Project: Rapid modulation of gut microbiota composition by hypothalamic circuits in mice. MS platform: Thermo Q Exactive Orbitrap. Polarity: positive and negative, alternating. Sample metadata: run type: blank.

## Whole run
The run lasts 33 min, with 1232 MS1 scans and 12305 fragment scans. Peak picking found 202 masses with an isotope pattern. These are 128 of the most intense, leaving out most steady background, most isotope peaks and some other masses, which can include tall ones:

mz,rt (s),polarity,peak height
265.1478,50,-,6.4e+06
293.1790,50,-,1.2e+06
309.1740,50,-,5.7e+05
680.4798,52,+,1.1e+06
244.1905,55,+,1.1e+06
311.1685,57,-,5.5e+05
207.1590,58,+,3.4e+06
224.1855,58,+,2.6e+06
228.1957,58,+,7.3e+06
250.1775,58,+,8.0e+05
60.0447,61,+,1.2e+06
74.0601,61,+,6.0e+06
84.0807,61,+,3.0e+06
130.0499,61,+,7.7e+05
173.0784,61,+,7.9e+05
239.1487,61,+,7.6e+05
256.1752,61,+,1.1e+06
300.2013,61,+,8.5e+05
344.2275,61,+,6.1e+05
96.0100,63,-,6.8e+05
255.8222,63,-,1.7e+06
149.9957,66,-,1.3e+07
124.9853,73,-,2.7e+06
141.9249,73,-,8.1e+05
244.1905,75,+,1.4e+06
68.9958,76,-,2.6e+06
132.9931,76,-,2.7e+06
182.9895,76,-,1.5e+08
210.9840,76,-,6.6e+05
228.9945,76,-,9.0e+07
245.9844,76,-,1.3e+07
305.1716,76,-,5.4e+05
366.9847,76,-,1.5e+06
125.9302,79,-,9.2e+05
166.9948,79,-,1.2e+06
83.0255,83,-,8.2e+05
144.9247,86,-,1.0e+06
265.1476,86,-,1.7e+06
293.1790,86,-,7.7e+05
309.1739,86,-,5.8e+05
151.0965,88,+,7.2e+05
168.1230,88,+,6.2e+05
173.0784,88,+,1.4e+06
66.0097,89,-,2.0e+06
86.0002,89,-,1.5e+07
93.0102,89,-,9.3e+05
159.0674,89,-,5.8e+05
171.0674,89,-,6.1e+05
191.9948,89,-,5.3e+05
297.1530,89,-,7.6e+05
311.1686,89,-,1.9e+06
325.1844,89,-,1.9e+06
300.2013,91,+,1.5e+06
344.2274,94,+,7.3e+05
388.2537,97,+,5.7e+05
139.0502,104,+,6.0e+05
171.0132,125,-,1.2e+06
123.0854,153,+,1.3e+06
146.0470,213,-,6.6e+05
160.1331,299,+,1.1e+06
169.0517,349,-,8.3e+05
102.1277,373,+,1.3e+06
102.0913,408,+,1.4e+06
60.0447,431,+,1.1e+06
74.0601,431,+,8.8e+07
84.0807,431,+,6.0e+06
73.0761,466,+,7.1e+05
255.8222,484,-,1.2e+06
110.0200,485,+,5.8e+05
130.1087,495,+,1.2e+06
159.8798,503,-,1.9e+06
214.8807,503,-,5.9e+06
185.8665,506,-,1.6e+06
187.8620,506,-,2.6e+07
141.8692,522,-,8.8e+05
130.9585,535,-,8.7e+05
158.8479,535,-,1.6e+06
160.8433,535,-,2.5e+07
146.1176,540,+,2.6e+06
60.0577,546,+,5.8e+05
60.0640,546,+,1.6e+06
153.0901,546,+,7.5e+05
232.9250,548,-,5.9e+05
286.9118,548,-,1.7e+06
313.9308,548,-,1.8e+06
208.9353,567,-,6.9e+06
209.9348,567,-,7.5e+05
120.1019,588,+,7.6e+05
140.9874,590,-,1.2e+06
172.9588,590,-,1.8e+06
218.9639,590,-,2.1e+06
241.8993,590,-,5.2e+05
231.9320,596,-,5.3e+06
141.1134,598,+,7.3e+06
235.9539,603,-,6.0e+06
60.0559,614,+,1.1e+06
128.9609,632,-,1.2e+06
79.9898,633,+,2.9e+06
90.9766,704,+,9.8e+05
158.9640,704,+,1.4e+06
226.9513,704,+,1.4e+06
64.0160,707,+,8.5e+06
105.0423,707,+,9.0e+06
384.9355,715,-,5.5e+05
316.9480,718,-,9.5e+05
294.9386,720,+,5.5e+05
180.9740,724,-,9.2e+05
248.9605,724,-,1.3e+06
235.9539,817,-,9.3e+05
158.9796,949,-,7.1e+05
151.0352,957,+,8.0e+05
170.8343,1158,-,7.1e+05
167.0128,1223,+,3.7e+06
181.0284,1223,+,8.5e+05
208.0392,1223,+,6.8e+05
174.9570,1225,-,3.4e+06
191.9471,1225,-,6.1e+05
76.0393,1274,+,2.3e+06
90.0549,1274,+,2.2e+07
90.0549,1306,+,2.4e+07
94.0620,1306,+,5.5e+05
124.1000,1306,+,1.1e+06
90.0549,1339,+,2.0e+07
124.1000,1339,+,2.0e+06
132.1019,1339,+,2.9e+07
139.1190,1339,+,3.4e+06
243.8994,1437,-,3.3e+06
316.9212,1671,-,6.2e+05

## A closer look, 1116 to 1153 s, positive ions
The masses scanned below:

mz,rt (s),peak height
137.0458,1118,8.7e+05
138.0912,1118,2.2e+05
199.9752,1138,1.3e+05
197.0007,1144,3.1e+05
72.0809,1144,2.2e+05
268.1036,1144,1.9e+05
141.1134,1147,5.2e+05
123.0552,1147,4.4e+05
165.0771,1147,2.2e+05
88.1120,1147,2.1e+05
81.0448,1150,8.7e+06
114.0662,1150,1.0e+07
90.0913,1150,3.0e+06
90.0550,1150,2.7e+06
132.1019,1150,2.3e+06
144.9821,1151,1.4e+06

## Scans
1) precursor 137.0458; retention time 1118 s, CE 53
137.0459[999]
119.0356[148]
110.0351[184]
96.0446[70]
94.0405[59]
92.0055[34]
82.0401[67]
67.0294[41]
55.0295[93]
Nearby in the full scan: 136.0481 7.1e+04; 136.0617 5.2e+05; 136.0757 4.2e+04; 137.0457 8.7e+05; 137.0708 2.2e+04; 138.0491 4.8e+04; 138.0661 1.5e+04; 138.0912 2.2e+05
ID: Hypoxanthine, C5H4N4O, [M+H]+, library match (level 2). SMILES O=c1[nH]cnc2[nH]cnc12. Compound class: Imidazopyrimidines.
Peak assignments:
  55.0295 = C2H3N2+ (C3H2N2O lost)
  67.0294 = C3H3N2+ (C2H2N2O lost)
  82.0401 = C3H4N3+ (C2HNO lost)
  94.0405 = C4H4N3+ (HNCO lost)
  110.0351 = C4H4N3O+ (HCN lost)
  119.0356 = C5H3N4+ (H2O lost)
  137.0459 = C5H5N4O+ (precursor)

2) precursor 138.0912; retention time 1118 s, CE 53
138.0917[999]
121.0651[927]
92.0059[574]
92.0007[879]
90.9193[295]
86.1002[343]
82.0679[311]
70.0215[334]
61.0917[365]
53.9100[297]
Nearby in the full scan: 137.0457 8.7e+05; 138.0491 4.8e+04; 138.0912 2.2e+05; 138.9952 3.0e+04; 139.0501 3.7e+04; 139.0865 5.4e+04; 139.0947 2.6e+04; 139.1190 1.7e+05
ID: Ion formula probably C8H12NO+. Much of the strong signal is not assigned to this ion.

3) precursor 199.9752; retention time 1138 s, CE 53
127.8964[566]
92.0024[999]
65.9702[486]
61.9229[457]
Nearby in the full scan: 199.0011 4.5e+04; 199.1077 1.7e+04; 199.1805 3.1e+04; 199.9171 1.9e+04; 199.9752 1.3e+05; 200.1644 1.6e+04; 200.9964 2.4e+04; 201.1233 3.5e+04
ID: Reads as inorganic or metal-containing ion.

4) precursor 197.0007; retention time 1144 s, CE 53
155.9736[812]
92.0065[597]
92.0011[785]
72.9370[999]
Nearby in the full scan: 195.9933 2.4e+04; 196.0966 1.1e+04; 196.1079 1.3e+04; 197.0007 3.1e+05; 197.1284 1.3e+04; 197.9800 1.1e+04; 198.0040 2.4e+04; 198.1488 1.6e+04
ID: Reads as inorganic or metal-containing ion. A better scan would help confirm this.

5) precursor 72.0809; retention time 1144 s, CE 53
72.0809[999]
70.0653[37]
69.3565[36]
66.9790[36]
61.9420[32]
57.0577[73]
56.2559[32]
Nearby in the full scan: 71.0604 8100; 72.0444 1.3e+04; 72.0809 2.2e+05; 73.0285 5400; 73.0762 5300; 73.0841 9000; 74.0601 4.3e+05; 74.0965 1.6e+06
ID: The ion is C4H10N+. Possibly formed in the source.

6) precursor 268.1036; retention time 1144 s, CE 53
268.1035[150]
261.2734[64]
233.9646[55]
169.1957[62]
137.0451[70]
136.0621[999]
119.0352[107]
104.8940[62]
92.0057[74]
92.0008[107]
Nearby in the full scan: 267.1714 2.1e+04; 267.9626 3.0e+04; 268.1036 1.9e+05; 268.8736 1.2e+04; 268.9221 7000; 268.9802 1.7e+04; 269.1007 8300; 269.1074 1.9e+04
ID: [M+H]+ of C10H13N5O4; a weak lead is Adenosine, Nc1ncnc2c1ncn2C1OC(CO)C(O)C1O or something close to it.
Peak assignments:
  92.0008 = C4N2O+•
  119.0352 = C5H3N4+
  136.0621 = C5H6N5+
  137.0451 = C5H5N4O+
  268.1035 = C10H14N5O4+ (precursor)
Chance of each structure for C10H13N5O4 [M+H]+:
  Adenosine, Nc1ncnc2c1ncn2C1OC(CO)C(O)C1O, p=0.45
  something else, p=0.55

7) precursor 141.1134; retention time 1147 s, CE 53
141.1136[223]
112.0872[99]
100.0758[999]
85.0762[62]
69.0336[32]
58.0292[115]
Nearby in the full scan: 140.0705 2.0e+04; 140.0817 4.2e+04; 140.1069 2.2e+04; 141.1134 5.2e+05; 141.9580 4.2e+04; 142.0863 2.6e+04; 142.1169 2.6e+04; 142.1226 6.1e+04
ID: The ion is C6H13N4+.

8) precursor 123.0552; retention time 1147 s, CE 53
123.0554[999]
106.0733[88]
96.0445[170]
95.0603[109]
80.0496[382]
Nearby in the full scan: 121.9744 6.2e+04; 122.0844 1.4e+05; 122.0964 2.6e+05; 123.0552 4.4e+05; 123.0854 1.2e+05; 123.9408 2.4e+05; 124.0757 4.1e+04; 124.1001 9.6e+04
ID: Tentatively Nicotinamide, NC(=O)c1cccnc1 (C6H6N2O, [M+H]+). Class: Pyridines and derivatives.
Peak assignments:
  80.0496 = C5H6N+ (HNCO lost)
  95.0603 = C5H7N2+ (CO lost)
  96.0445 = C5H6NO+ (HCN lost)
  123.0554 = C6H7N2O+ (precursor)
Chance of each structure for C6H6N2O [M+H]+:
  Nicotinamide, NC(=O)c1cccnc1, p=0.70
  Isonicotinamide, NC(=O)c1ccncc1, p=0.04
  something else, p=0.26

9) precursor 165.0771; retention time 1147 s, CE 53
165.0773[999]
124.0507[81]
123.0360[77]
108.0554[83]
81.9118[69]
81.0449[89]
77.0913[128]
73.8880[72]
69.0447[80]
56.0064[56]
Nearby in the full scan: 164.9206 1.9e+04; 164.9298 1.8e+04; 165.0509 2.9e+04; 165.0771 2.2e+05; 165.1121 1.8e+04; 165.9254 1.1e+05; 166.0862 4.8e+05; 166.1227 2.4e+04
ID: The ion is C7H9N4O+.

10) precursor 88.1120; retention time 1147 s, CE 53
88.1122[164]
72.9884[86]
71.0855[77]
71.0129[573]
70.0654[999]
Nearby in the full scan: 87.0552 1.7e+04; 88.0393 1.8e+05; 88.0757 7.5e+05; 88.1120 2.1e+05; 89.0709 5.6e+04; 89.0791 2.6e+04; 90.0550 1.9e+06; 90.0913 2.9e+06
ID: The ion is C5H14N+. The spectrum may be mixed.

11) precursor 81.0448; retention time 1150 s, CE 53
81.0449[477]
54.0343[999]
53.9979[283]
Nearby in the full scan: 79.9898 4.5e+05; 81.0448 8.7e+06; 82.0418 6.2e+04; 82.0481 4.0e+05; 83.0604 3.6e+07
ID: C4H5N2+; most likely C4H4N2 as [M+H]+. No structure assigned.
Peak assignments:
  54.0343 = C3H4N+ (HCN lost)
  81.0449 = C4H5N2+ (precursor)
Chance of each structure for C4H4N2 [M+H]+:
  Pyrimidine, c1cncnc1, p=0.15
  Pyridazine, c1ccnnc1, p=0.07
  Pyrazine, c1cnccn1, p=0.07
  something else, p=0.71

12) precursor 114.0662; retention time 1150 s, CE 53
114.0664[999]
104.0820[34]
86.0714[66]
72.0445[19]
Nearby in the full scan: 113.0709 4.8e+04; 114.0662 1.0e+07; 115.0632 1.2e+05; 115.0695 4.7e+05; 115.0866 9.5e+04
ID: [M+H]+ of C4H7N3O, probably Creatinine, CN1CC(=O)NC1=N.
Peak assignments:
  72.0445 = C3H6NO+ (CH2N2 lost)
  86.0714 = C3H8N3+ (CO lost)
  114.0664 = C4H8N3O+ (precursor)
Chance of each structure:
  Creatinine, CN1CC(=O)NC1=N as [M+H]+, p=0.71
  Creatine, CN(CC(=O)O)C(=N)N as [M+H-H2O]+, p=0.05
  something else, p=0.24

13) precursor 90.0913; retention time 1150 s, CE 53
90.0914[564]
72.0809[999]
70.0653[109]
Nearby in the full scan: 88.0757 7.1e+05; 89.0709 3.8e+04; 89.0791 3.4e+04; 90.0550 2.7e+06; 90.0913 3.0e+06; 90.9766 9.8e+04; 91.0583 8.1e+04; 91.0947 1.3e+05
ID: [M+H]+ of C4H11NO, probably Dimethylethanolamine, CN(C)CCO. Class: Organonitrogen compounds.
Peak assignments:
  72.0809 = C4H10N+ (H2O lost)
  90.0914 = C4H12NO+ (precursor)
Chance of each structure for C4H11NO [M+H]+:
  Dimethylethanolamine, CN(C)CCO, p=0.77
  something else, p=0.23

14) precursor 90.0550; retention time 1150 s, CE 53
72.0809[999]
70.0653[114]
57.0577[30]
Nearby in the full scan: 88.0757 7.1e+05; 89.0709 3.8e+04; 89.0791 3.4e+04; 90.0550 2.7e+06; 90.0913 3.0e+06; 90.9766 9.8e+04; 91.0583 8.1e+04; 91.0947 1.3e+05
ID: The ion is C3H8NO2+. Much of the strong signal is not assigned to this ion. The spectrum may be mixed.

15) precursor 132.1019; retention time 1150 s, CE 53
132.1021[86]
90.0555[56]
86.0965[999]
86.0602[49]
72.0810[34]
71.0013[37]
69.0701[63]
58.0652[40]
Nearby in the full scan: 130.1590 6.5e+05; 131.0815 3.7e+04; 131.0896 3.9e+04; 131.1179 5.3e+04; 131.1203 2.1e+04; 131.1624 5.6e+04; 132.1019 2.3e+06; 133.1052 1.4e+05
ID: [M+H]+ of C6H13NO2; a weak lead is Isoleucine, CCC(C)C(N)C(=O)O or something close to it. Class: Carboxylic acids and derivatives.
Peak assignments:
  58.0652 = C3H8N+ (C3H6O2 lost)
  69.0701 = C5H9+ (CH5NO2 lost)
  86.0602 = C4H8NO+ (C2H6O lost)
  86.0965 = C5H12N+ (CH2O2 lost)
  90.0555 = C3H8NO2+ (C3H6 lost)
  132.1021 = C6H14NO2+ (precursor)
Chance of each structure for C6H13NO2 [M+H]+:
  Isoleucine, CCC(C)C(N)C(=O)O, p=0.34
  Leucine, CC(C)CC(N)C(=O)O, p=0.09
  Norleucine, CCCCC(N)C(=O)O, p=0.03
  something else, p=0.54

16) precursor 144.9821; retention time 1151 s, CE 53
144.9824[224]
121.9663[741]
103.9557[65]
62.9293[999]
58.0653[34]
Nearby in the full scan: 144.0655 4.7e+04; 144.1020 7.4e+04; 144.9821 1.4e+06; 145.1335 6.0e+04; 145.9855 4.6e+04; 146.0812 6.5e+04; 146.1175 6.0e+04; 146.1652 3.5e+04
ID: Reads as inorganic or metal-containing ion.

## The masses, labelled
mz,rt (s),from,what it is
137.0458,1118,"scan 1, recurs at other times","putatively Hypoxanthine, C5H4N4O [M+H]+ (perhaps background, or a peak's tail)"
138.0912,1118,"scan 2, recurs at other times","tentatively C8H12NO+ (the spectrum may be mixed) (perhaps background, or a peak's tail)"
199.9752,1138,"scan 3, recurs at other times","probably an inorganic or metal-containing ion (perhaps background, or a peak's tail)"
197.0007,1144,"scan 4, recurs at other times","probably an inorganic or metal-containing ion (perhaps background, or a peak's tail)"
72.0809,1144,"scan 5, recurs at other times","probably C4H10N+ (perhaps background, or a peak's tail)"
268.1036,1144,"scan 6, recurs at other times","tentatively Adenosine or an isomer, C10H13N5O4 [M+H]+ (perhaps background, or a peak's tail)"
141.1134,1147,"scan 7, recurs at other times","probably C6H13N4+ (perhaps background, or a peak's tail)"
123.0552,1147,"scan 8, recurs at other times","tentatively Nicotinamide, C6H6N2O [M+H]+ (perhaps background, or a peak's tail)"
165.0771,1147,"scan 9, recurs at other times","probably C7H9N4O+ (perhaps background, or a peak's tail)"
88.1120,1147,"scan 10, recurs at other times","probably C5H14N+ (the spectrum may be mixed) (perhaps background, or a peak's tail)"
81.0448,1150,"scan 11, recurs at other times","probably C4H4N2 [M+H]+ (perhaps background, or a peak's tail)"
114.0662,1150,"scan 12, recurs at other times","likely Creatinine, C4H7N3O [M+H]+ (perhaps background, or a peak's tail)"
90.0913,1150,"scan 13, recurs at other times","likely Dimethylethanolamine, C4H11NO [M+H]+ (perhaps background, or a peak's tail)"
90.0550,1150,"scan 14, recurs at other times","probably C3H8NO2+ (the spectrum may be mixed) (perhaps background, or a peak's tail)"
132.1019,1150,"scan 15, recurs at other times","tentatively Isoleucine or an isomer, C6H13NO2 [M+H]+ (perhaps background, or a peak's tail)"
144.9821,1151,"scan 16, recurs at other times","probably an inorganic or metal-containing ion (perhaps background, or a peak's tail)"